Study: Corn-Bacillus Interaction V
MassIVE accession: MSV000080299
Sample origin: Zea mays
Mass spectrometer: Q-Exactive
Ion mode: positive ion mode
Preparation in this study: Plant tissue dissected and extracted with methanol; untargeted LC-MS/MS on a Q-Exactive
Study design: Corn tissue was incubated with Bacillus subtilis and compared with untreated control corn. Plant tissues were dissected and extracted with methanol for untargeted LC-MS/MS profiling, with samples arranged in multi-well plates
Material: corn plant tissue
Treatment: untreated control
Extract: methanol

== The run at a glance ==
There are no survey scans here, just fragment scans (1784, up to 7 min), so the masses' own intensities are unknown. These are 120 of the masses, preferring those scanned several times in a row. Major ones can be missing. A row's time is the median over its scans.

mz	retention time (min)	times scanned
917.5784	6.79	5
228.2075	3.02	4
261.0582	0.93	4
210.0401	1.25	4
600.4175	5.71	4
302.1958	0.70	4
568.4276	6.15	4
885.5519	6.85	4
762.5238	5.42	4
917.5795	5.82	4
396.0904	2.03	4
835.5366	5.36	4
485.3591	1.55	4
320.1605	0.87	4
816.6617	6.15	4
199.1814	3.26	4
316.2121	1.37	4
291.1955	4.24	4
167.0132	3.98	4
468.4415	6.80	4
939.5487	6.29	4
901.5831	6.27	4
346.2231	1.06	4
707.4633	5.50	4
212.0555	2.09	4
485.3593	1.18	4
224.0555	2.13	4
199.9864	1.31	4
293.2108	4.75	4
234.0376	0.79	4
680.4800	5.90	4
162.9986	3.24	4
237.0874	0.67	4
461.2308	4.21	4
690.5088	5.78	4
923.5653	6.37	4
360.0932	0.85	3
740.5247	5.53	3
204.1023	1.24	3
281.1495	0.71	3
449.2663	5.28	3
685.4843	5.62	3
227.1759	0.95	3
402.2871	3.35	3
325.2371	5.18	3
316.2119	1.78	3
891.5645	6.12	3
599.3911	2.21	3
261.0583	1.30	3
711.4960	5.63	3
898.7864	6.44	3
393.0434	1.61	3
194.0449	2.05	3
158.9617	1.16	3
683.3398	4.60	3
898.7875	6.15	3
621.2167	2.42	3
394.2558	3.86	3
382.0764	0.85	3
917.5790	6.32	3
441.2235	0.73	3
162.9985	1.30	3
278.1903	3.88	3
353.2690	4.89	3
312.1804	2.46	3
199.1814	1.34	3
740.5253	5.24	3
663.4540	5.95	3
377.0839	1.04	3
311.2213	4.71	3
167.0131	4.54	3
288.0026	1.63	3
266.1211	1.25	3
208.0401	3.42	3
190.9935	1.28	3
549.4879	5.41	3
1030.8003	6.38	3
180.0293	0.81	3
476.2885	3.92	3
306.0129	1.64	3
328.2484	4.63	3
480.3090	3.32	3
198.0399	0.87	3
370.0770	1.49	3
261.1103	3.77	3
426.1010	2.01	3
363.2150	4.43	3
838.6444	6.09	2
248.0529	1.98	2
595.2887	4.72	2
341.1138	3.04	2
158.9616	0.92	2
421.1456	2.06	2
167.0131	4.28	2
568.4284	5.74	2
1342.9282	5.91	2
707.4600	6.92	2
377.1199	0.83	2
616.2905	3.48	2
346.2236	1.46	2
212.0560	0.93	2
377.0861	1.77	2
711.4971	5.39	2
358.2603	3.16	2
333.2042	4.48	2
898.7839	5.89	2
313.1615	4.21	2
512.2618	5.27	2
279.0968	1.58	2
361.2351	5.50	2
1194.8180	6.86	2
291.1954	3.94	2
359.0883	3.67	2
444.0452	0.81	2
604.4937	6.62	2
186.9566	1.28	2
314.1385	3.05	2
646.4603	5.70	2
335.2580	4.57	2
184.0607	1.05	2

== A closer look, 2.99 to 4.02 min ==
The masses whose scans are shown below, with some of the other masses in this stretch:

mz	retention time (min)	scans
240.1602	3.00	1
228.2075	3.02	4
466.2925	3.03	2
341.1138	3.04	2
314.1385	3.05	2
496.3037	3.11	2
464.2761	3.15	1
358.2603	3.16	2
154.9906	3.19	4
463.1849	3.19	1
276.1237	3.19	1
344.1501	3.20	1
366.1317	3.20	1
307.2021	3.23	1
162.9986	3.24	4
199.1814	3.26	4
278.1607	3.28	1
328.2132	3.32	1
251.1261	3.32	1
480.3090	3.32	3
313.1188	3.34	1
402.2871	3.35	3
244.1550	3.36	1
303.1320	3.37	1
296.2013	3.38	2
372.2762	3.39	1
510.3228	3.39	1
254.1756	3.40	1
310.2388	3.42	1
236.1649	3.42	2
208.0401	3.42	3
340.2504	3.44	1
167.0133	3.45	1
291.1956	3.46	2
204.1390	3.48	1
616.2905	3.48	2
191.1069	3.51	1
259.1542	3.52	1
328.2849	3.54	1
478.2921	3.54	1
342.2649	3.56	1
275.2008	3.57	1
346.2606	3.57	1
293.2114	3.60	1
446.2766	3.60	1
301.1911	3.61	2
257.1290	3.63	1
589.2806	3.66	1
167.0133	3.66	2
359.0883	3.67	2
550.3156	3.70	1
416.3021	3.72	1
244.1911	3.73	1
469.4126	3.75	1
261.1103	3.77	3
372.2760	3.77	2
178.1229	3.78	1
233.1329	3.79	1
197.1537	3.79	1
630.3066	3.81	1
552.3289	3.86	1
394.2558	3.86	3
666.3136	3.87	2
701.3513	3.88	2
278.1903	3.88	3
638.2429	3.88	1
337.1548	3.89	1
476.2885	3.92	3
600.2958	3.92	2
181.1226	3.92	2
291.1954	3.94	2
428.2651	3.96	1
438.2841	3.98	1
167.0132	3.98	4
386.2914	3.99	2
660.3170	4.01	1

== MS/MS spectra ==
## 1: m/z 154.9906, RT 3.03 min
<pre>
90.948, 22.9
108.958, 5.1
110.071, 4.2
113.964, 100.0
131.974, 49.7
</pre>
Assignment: Likely inorganic or metal-containing ion. (p = 0.80)

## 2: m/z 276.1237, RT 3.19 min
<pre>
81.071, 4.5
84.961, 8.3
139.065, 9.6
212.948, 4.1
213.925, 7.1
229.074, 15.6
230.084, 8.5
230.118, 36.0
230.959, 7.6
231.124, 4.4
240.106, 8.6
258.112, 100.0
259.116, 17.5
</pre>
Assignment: Likely formula C15H17NO4 ([M+H]+, ion C15H18NO4+). (p = 0.95).
Annotated peaks:
- m/z 81.071 C6H9+
- m/z 229.074 C13H11NO3+•
- m/z 230.118 C14H16NO2+
- m/z 258.112 C15H16NO3+

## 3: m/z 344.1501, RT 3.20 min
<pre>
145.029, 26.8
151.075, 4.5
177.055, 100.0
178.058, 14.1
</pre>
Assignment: Putatively n-feruloyl-3-methoxytyramine (C19H21NO5, [M+H]+): COc1cc(C=CC(O)=NCCc2ccc(O)c(OC)c2)ccc1O. Class: Phenylpropanoids and polyketides > Cinnamic acids and derivatives.
Annotated peaks:
- m/z 145.029 C9H5O2+
- m/z 151.075 C9H11O2+
- m/z 177.055 C10H9O3+

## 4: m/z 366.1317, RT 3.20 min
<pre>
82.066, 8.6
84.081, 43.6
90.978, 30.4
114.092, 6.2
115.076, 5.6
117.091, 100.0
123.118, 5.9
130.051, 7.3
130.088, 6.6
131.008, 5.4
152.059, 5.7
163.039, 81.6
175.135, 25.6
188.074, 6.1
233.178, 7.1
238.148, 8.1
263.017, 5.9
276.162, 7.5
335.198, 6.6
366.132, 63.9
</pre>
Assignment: Elutes with scan 3, and together they fit one molecule, C19H21NO5, as [M+H]+ there and [M+Na]+ here. Likely n-feruloyl-3-methoxytyramine, COc1cc(C=CC(=O)NCCc2ccc(O)c(OC)c2)ccc1O (C19H21NO5, [M+Na]+). (p = 0.86). Likely class: Cinnamic acids and derivatives. This ion alone may not settle the call.
Annotated peaks:
- m/z 82.066 C5H8N+
- m/z 84.081 C5H10N+
- m/z 114.092 C6H12NO+
- m/z 117.091 C6H13O2+
- m/z 123.118 C9H15+
- m/z 130.051 C5H8NO3+
- m/z 163.039 C9H7O3+ caffeoyl acylium
- m/z 175.135 C12H17N+•
- m/z 366.132 C19H21NNaO5+ (precursor)

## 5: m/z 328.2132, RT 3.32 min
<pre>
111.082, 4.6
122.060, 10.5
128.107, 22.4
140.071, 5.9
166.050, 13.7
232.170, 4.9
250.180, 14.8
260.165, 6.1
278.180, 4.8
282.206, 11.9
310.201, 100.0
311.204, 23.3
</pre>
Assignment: The ion is C17H30NO5+. (p = 0.99).
Annotated peaks:
- m/z 122.060 C7H8NO+
- m/z 128.107 C7H14NO+
- m/z 140.071 C7H10NO2+
- m/z 166.050 C8H8NO3+
- m/z 232.170 C15H22NO+
- m/z 250.180 C15H24NO2+
- m/z 260.165 C16H22NO2+
- m/z 282.206 C16H28NO3+
- m/z 310.201 C17H28NO4+

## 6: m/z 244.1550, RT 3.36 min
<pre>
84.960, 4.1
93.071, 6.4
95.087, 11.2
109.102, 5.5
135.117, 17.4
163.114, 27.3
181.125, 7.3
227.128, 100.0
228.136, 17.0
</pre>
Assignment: Likely formula C12H18O4 ([M+NH4]+, ion C12H22NO4+). (p = 0.97).
Annotated peaks:
- m/z 93.071 C7H9+
- m/z 95.087 C7H11+
- m/z 109.102 C8H13+
- m/z 135.117 C10H15+
- m/z 227.128 C12H19O4+

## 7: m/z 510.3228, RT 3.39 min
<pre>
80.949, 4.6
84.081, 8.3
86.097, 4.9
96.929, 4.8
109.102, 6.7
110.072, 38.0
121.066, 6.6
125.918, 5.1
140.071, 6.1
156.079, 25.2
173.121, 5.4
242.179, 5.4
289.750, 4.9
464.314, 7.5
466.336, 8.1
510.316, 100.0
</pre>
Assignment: Low-mass fragments fit 121.066 C8H9O+, 109.102 C8H13+, 86.097 C5H12N+, 84.081 C5H10N+.

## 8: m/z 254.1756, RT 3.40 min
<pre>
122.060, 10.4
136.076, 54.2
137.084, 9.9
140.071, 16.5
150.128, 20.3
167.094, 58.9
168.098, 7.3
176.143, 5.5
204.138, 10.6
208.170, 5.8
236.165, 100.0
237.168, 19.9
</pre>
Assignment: Likely formula C14H23NO3 ([M+H]+, ion C14H24NO3+). (p = 0.95).
Annotated peaks:
- m/z 122.060 C7H8NO+
- m/z 136.076 C8H10NO+
- m/z 140.071 C7H10NO2+
- m/z 150.128 C10H16N+
- m/z 167.094 C9H13NO2+•
- m/z 176.143 C12H18N+
- m/z 204.138 C13H18NO+
- m/z 208.170 C13H22NO+
- m/z 236.165 C14H22NO2+

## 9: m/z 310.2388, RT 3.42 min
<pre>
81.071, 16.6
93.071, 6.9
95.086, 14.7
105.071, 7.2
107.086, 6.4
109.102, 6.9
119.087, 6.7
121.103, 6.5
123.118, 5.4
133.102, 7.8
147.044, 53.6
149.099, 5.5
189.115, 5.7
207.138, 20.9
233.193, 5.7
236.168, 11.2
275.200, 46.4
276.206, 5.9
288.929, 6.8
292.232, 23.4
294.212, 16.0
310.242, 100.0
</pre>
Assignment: Low-mass fragments fit 133.102 C10H13+, 107.086 C8H11+, 105.071 C8H9+, 95.086 C7H11+, 93.071 C7H9+.

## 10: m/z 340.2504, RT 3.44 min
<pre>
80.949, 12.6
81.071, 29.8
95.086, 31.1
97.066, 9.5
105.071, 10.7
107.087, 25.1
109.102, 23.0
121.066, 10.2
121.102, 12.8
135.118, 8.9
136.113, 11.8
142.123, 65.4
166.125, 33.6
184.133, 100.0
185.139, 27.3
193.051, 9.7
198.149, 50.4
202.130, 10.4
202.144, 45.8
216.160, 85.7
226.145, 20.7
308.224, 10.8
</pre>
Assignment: Precursor loses CH4O to 308.224. Low-mass fragments fit 142.123 C8H16NO+, 135.118 C10H15+, 121.066 C8H9O+, 109.102 C8H13+, 107.087 C8H11+, 105.071 C8H9+, 95.086 C7H11+, 81.071 C6H9+. Tentative formulas, best first: C19H34NO4+, score 0.41.

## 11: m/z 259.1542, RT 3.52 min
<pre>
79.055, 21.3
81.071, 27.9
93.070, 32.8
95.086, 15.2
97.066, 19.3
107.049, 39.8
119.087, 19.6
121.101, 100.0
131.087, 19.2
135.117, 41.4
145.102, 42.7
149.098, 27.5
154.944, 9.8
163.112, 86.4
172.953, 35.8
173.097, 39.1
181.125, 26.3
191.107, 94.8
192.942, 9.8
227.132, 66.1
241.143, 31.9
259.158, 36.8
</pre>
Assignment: Likely formula C13H22O5 ([M+H]+, ion C13H23O5+). (p = 0.98).
Annotated peaks:
- m/z 81.071 C6H9+
- m/z 93.070 C7H9+
- m/z 95.086 C7H11+
- m/z 97.066 C6H9O+
- m/z 107.049 C7H7O+
- m/z 121.101 C9H13+
- m/z 135.117 C10H15+
- m/z 145.102 C11H13+
- m/z 163.112 C11H15O+
- m/z 173.097 C12H13O+
- m/z 191.107 C12H15O2+
- m/z 241.143 C13H21O4+

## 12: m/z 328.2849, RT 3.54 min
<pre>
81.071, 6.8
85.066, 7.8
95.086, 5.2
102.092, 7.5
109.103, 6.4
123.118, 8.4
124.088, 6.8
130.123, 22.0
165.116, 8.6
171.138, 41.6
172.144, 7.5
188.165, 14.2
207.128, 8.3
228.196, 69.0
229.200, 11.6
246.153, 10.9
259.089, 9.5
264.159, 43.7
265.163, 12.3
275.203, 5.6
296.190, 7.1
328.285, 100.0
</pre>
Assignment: The ion is C19H38NO3+. (p = 0.93).
Annotated peaks:
- m/z 81.071 C6H9+
- m/z 85.066 C5H9O+
- m/z 95.086 C7H11+
- m/z 130.123 C7H16NO+
- m/z 171.138 C10H19O2+
- m/z 188.165 C10H22NO2+
- m/z 228.196 C13H26NO2+
- m/z 328.285 C19H38NO3+ (precursor)

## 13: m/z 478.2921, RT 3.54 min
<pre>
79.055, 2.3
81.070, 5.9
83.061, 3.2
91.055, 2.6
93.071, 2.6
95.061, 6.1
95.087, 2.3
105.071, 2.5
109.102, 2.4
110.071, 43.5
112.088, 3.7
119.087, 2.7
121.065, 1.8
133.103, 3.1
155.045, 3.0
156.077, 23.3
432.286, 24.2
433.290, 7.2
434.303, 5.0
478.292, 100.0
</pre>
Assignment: Level 4: C25H39N3O6 | [M+H]+.
Annotated peaks:
- m/z 81.070 C6H9+
- m/z 83.061 C4H7N2+
- m/z 91.055 C7H7+
- m/z 93.071 C7H9+
- m/z 95.061 C5H7N2+
- m/z 95.087 C7H11+
- m/z 110.071 C5H8N3+
- m/z 121.065 C8H9O+
- m/z 155.045 C6H7N2O3+
- m/z 156.077 C6H10N3O2+
- m/z 432.286 C24H38N3O4+
- m/z 434.303 C24H40N3O4+
- m/z 478.292 C25H40N3O6+ (precursor)

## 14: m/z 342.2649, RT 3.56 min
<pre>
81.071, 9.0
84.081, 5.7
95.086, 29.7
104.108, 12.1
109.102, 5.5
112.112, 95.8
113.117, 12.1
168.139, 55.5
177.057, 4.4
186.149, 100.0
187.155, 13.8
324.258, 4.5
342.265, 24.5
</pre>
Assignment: The ion is best explained as C19H36NO4+.
Annotated peaks:
- m/z 81.071 C6H9+
- m/z 84.081 C5H10N+
- m/z 95.086 C7H11+
- m/z 112.112 C7H14N+
- m/z 168.139 C10H18NO+
- m/z 186.149 C10H20NO2+
- m/z 342.265 C19H36NO4+ (precursor)

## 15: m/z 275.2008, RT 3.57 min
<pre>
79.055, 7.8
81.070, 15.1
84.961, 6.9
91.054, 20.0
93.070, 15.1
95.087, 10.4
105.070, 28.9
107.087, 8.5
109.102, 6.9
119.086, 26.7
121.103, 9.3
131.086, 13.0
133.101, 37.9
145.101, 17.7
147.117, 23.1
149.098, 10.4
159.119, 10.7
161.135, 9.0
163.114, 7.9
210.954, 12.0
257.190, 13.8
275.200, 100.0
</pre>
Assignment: The ion is C18H27O2+. (p = 1.00). Likely class: Fatty Acyls.
Annotated peaks:
- m/z 79.055 C6H7+
- m/z 81.070 C6H9+
- m/z 91.054 C7H7+
- m/z 93.070 C7H9+
- m/z 95.087 C7H11+
- m/z 105.070 C8H9+
- m/z 119.086 C9H11+
- m/z 131.086 C10H11+
- m/z 133.101 C10H13+
- m/z 145.101 C11H13+
- m/z 147.117 C11H15+
- m/z 257.190 C18H25O+
- m/z 275.200 C18H27O2+ (precursor)

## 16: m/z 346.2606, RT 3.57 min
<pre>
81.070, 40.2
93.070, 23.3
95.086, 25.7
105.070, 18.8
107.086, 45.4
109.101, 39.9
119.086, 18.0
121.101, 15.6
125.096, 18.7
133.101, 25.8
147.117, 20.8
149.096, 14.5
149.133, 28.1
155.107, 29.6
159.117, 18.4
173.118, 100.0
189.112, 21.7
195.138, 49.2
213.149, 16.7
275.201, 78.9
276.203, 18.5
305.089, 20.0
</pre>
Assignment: Likely formula C18H32O5 ([M+NH4]+, ion C18H36NO5+). (p = 0.98). Likely class: Fatty Acyls.
Annotated peaks:
- m/z 81.070 C6H9+
- m/z 93.070 C7H9+
- m/z 95.086 C7H11+
- m/z 105.070 C8H9+
- m/z 107.086 C8H11+
- m/z 109.101 C8H13+
- m/z 119.086 C9H11+
- m/z 121.101 C9H13+
- m/z 125.096 C8H13O+
- m/z 133.101 C10H13+
- m/z 147.117 C11H15+
- m/z 149.096 C10H13O+
- m/z 149.133 C11H17+
- m/z 155.107 C9H15O2+
- m/z 159.117 C12H15+
- m/z 173.118 C9H17O3+
- m/z 189.112 C9H17O4+
- m/z 213.149 C12H21O3+
- m/z 275.201 C18H27O2+

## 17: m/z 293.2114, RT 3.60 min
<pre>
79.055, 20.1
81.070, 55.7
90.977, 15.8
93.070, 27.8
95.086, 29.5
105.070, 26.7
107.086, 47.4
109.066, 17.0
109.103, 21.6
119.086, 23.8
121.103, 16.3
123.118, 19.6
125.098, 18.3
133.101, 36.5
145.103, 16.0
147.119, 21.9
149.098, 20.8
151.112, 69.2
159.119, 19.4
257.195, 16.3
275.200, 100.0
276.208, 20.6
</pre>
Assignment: Elutes with scan 16, and together they fit one molecule, C18H32O5, as [M+NH4]+ there and [M+H-2H2O]+ here. So this ion is probably C18H29O3+.
Annotated peaks:
- m/z 79.055 C6H7+
- m/z 81.070 C6H9+
- m/z 93.070 C7H9+
- m/z 95.086 C7H11+
- m/z 105.070 C8H9+
- m/z 107.086 C8H11+
- m/z 119.086 C9H11+
- m/z 133.101 C10H13+
- m/z 151.112 C10H15O+
- m/z 275.200 C18H27O2+
- m/z 276.208 C18H28O2+•

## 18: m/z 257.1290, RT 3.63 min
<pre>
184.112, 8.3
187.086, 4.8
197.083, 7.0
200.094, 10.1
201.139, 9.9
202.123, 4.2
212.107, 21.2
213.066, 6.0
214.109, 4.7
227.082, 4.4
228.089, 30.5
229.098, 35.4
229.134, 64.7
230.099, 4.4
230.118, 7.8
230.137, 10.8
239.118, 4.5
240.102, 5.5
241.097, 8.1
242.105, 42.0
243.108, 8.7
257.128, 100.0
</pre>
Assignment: The ion is C15H17N2O2+. (p = 1.00).
Annotated peaks:
- m/z 184.112 C13H14N+
- m/z 187.086 C11H11N2O+
- m/z 197.083 C13H11NO+•
- m/z 200.094 C12H12N2O+•
- m/z 201.139 C13H17N2+
- m/z 202.123 C13H16NO+
- m/z 212.107 C14H14NO+
- m/z 213.066 C12H9N2O2+
- m/z 227.082 C13H11N2O2+
- m/z 228.089 C13H12N2O2+•
- m/z 229.098 C13H13N2O2+
- m/z 229.134 C14H17N2O+
- m/z 230.118 C14H16NO2+
- m/z 239.118 C15H15N2O+
- m/z 240.102 C15H14NO2+
- m/z 241.097 C14H13N2O2+
- m/z 242.105 C14H14N2O2+•
- m/z 257.128 C15H17N2O2+ (precursor)

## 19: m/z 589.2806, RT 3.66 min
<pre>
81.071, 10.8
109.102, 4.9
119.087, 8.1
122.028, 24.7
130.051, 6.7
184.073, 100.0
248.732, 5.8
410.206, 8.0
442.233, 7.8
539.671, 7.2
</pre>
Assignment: Low-mass fragments fit 130.051 C5H8NO3+, 81.071 C6H9+.

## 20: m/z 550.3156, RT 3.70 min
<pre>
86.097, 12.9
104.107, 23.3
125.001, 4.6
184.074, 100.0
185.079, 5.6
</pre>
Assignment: The ion is C26H49NO9P+. (p = 0.92). Likely class: Glycerophospholipids.
Annotated peaks:
- m/z 86.097 C5H12N+
- m/z 104.107 C5H14NO+
- m/z 184.074 C5H15NO4P+

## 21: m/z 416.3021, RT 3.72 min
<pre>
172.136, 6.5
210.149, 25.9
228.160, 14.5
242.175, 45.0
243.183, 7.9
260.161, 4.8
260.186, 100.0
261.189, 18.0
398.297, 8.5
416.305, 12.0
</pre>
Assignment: Tentative formulas, best first: C22H42NO6+, score 0.33.

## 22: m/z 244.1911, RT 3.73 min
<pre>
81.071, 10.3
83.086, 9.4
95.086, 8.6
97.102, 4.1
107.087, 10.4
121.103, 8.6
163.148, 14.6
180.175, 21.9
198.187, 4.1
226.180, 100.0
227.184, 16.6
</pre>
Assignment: Likely formula C13H25NO3 ([M+H]+, ion C13H26NO3+). (p = 0.95). Likely class: Fatty Acyls.
Ranked candidates for C13H25NO3 [M+H]+:
- 0.21 13-amino-13-oxotridecanoic acid, NC(=O)CCCCCCCCCCCC(=O)O (in silico)
- 0.79 something else
Annotated peaks:
- m/z 81.071 C6H9+
- m/z 83.086 C6H11+
- m/z 95.086 C7H11+
- m/z 163.148 C12H19+
- m/z 180.175 C12H22N+
- m/z 226.180 C13H24NO2+

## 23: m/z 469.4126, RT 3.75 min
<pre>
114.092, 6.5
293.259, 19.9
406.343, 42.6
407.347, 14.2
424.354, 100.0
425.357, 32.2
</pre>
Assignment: Precursor loses C2H7N to 424.354. Low-mass fragments fit 114.092 C6H12NO+.

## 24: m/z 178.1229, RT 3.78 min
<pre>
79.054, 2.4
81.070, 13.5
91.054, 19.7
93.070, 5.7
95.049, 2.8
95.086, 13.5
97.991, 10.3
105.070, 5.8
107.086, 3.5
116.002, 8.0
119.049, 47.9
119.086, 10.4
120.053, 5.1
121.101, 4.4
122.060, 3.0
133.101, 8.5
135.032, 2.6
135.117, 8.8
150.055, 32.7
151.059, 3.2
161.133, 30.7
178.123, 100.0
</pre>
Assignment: The ion is C11H16NO+. (p = 0.99).
Annotated peaks:
- m/z 79.054 C6H7+
- m/z 81.070 C6H9+
- m/z 91.054 C7H7+
- m/z 93.070 C7H9+
- m/z 95.049 C6H7O+
- m/z 95.086 C7H11+
- m/z 105.070 C8H9+
- m/z 107.086 C8H11+
- m/z 119.049 C8H7O+
- m/z 119.086 C9H11+
- m/z 121.101 C9H13+
- m/z 122.060 C7H8NO+
- m/z 133.101 C10H13+
- m/z 135.117 C10H15+
- m/z 178.123 C11H16NO+ (precursor)

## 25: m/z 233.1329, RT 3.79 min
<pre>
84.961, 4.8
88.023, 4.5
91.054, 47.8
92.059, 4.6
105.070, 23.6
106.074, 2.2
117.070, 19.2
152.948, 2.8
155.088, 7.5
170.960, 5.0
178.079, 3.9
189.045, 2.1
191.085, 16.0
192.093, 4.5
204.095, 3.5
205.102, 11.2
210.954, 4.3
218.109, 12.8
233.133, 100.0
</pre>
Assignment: The ion is C18H17+. (p = 1.00).
Ranked candidates:
- 0.11 C=CC=C1c2ccccc2CCc2ccccc21 as [M+H]+
- 0.03 OCCC=C1c2ccccc2CCc2ccccc21 as [M+H-H2O]+
- 0.86 something else
Annotated peaks:
- m/z 91.054 C7H7+
- m/z 105.070 C8H9+
- m/z 117.070 C9H9+
- m/z 191.085 C15H11+
- m/z 205.102 C16H13+
- m/z 218.109 C17H14+•
- m/z 233.133 C18H17+ (precursor)

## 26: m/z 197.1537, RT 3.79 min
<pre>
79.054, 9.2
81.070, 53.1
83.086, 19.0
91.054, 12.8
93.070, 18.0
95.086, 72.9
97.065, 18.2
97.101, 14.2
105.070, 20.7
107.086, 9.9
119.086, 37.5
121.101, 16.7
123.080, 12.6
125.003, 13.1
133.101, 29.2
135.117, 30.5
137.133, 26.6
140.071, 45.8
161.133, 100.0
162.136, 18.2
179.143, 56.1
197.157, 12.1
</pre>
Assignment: The ion is C12H21O2+. (p = 1.00).
Annotated peaks:
- m/z 79.054 C6H7+
- m/z 81.070 C6H9+
- m/z 83.086 C6H11+
- m/z 91.054 C7H7+
- m/z 93.070 C7H9+
- m/z 95.086 C7H11+
- m/z 97.065 C6H9O+
- m/z 97.101 C7H13+
- m/z 105.070 C8H9+
- m/z 107.086 C8H11+
- m/z 119.086 C9H11+
- m/z 121.101 C9H13+
- m/z 123.080 C8H11O+
- m/z 133.101 C10H13+
- m/z 135.117 C10H15+
- m/z 137.133 C10H17+
- m/z 161.133 C12H17+
- m/z 179.143 C12H19O+

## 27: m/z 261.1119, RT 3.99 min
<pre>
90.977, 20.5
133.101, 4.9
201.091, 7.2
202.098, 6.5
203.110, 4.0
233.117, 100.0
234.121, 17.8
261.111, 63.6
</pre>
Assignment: Ion formula probably C15H17O4+. (p = 0.58).
Annotated peaks:
- m/z 133.101 C10H13+
- m/z 201.091 C13H13O2+
- m/z 233.117 C14H17O3+
- m/z 261.111 C15H17O4+ (precursor)

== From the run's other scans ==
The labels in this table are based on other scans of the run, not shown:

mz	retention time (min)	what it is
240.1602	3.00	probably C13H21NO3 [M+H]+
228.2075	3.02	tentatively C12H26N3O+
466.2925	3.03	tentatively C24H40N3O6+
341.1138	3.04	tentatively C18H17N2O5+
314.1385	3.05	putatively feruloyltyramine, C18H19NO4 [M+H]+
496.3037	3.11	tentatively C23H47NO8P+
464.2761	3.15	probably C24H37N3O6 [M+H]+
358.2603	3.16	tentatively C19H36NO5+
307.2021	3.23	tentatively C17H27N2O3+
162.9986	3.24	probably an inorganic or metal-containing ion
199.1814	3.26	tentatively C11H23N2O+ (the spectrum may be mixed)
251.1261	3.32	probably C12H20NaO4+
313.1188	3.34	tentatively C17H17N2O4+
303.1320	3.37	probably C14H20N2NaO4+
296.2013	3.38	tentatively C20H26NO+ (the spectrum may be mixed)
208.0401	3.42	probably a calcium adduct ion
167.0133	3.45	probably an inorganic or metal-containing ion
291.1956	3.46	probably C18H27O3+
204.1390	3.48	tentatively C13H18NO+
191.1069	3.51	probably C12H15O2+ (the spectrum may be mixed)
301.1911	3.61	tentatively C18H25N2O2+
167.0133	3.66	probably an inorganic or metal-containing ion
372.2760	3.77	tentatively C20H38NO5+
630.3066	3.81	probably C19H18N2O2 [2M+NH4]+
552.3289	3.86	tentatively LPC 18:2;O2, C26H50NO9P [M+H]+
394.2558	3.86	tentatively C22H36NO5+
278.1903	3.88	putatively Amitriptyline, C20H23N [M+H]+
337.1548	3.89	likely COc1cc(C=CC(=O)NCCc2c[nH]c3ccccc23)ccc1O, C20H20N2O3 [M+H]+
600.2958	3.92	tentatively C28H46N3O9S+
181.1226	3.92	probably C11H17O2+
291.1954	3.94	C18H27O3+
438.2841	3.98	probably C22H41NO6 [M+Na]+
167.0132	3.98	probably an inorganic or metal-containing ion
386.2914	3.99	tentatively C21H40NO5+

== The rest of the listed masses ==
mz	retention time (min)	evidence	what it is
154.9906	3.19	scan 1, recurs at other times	probably an inorganic or metal-containing ion (perhaps background, or a peak's tail)
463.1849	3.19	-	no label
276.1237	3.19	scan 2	probably C15H17NO4 [M+H]+
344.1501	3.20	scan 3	putatively n-feruloyl-3-methoxytyramine, C19H21NO5 [M+H]+
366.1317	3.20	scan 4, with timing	probably [M+Na]+ of the molecule that gives 344.1501 (putatively n-feruloyl-3-methoxytyramine)
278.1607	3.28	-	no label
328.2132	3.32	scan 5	C17H30NO5+
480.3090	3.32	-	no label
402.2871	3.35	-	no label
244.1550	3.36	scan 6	probably C12H18O4 [M+NH4]+
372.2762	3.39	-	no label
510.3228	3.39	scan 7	no label
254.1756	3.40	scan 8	probably C14H23NO3 [M+H]+
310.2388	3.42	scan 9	no label
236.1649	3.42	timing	probably [M+H-H2O]+ of the molecule that gives 254.1756 (C14H23NO3)
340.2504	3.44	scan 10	no label
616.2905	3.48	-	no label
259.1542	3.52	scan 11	probably C13H22O5 [M+H]+
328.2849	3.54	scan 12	C19H38NO3+
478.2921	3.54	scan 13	probably C25H39N3O6 [M+H]+
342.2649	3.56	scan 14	C19H36NO4+
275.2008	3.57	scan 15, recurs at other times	C18H27O2+ (perhaps background, or a peak's tail)
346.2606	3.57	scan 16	probably C18H32O5 [M+NH4]+
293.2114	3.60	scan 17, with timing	probably [M+H-2H2O]+ of the molecule that gives 346.2606 (C18H32O5)
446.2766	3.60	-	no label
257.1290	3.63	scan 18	C15H17N2O2+
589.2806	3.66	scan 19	no label
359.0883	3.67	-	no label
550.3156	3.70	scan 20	C26H49NO9P+
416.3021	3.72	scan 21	no label
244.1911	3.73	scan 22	probably C13H25NO3 [M+H]+
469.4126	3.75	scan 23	no label
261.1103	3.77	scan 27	tentatively C15H17O4+
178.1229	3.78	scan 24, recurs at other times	C11H16NO+ (perhaps background, or a peak's tail)
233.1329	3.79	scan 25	C18H17+
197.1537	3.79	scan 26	C12H21O2+
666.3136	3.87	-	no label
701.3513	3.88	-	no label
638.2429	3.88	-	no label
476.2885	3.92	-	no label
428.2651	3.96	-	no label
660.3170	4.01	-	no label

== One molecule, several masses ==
- At 3.20 min, 2 masses probably come from one molecule, putatively n-feruloyl-3-methoxytyramine (C19H21NO5): 344.1501 [M+H]+ and 366.1317 [M+Na]+.
- At 3.40 min, 2 masses probably come from one molecule, C14H23NO3: 254.1756 [M+H]+ and 236.1649 [M+H-H2O]+.
- At 3.57 min, 2 masses probably come from one molecule, C18H32O5: 346.2606 [M+NH4]+ and 293.2114 [M+H-2H2O]+.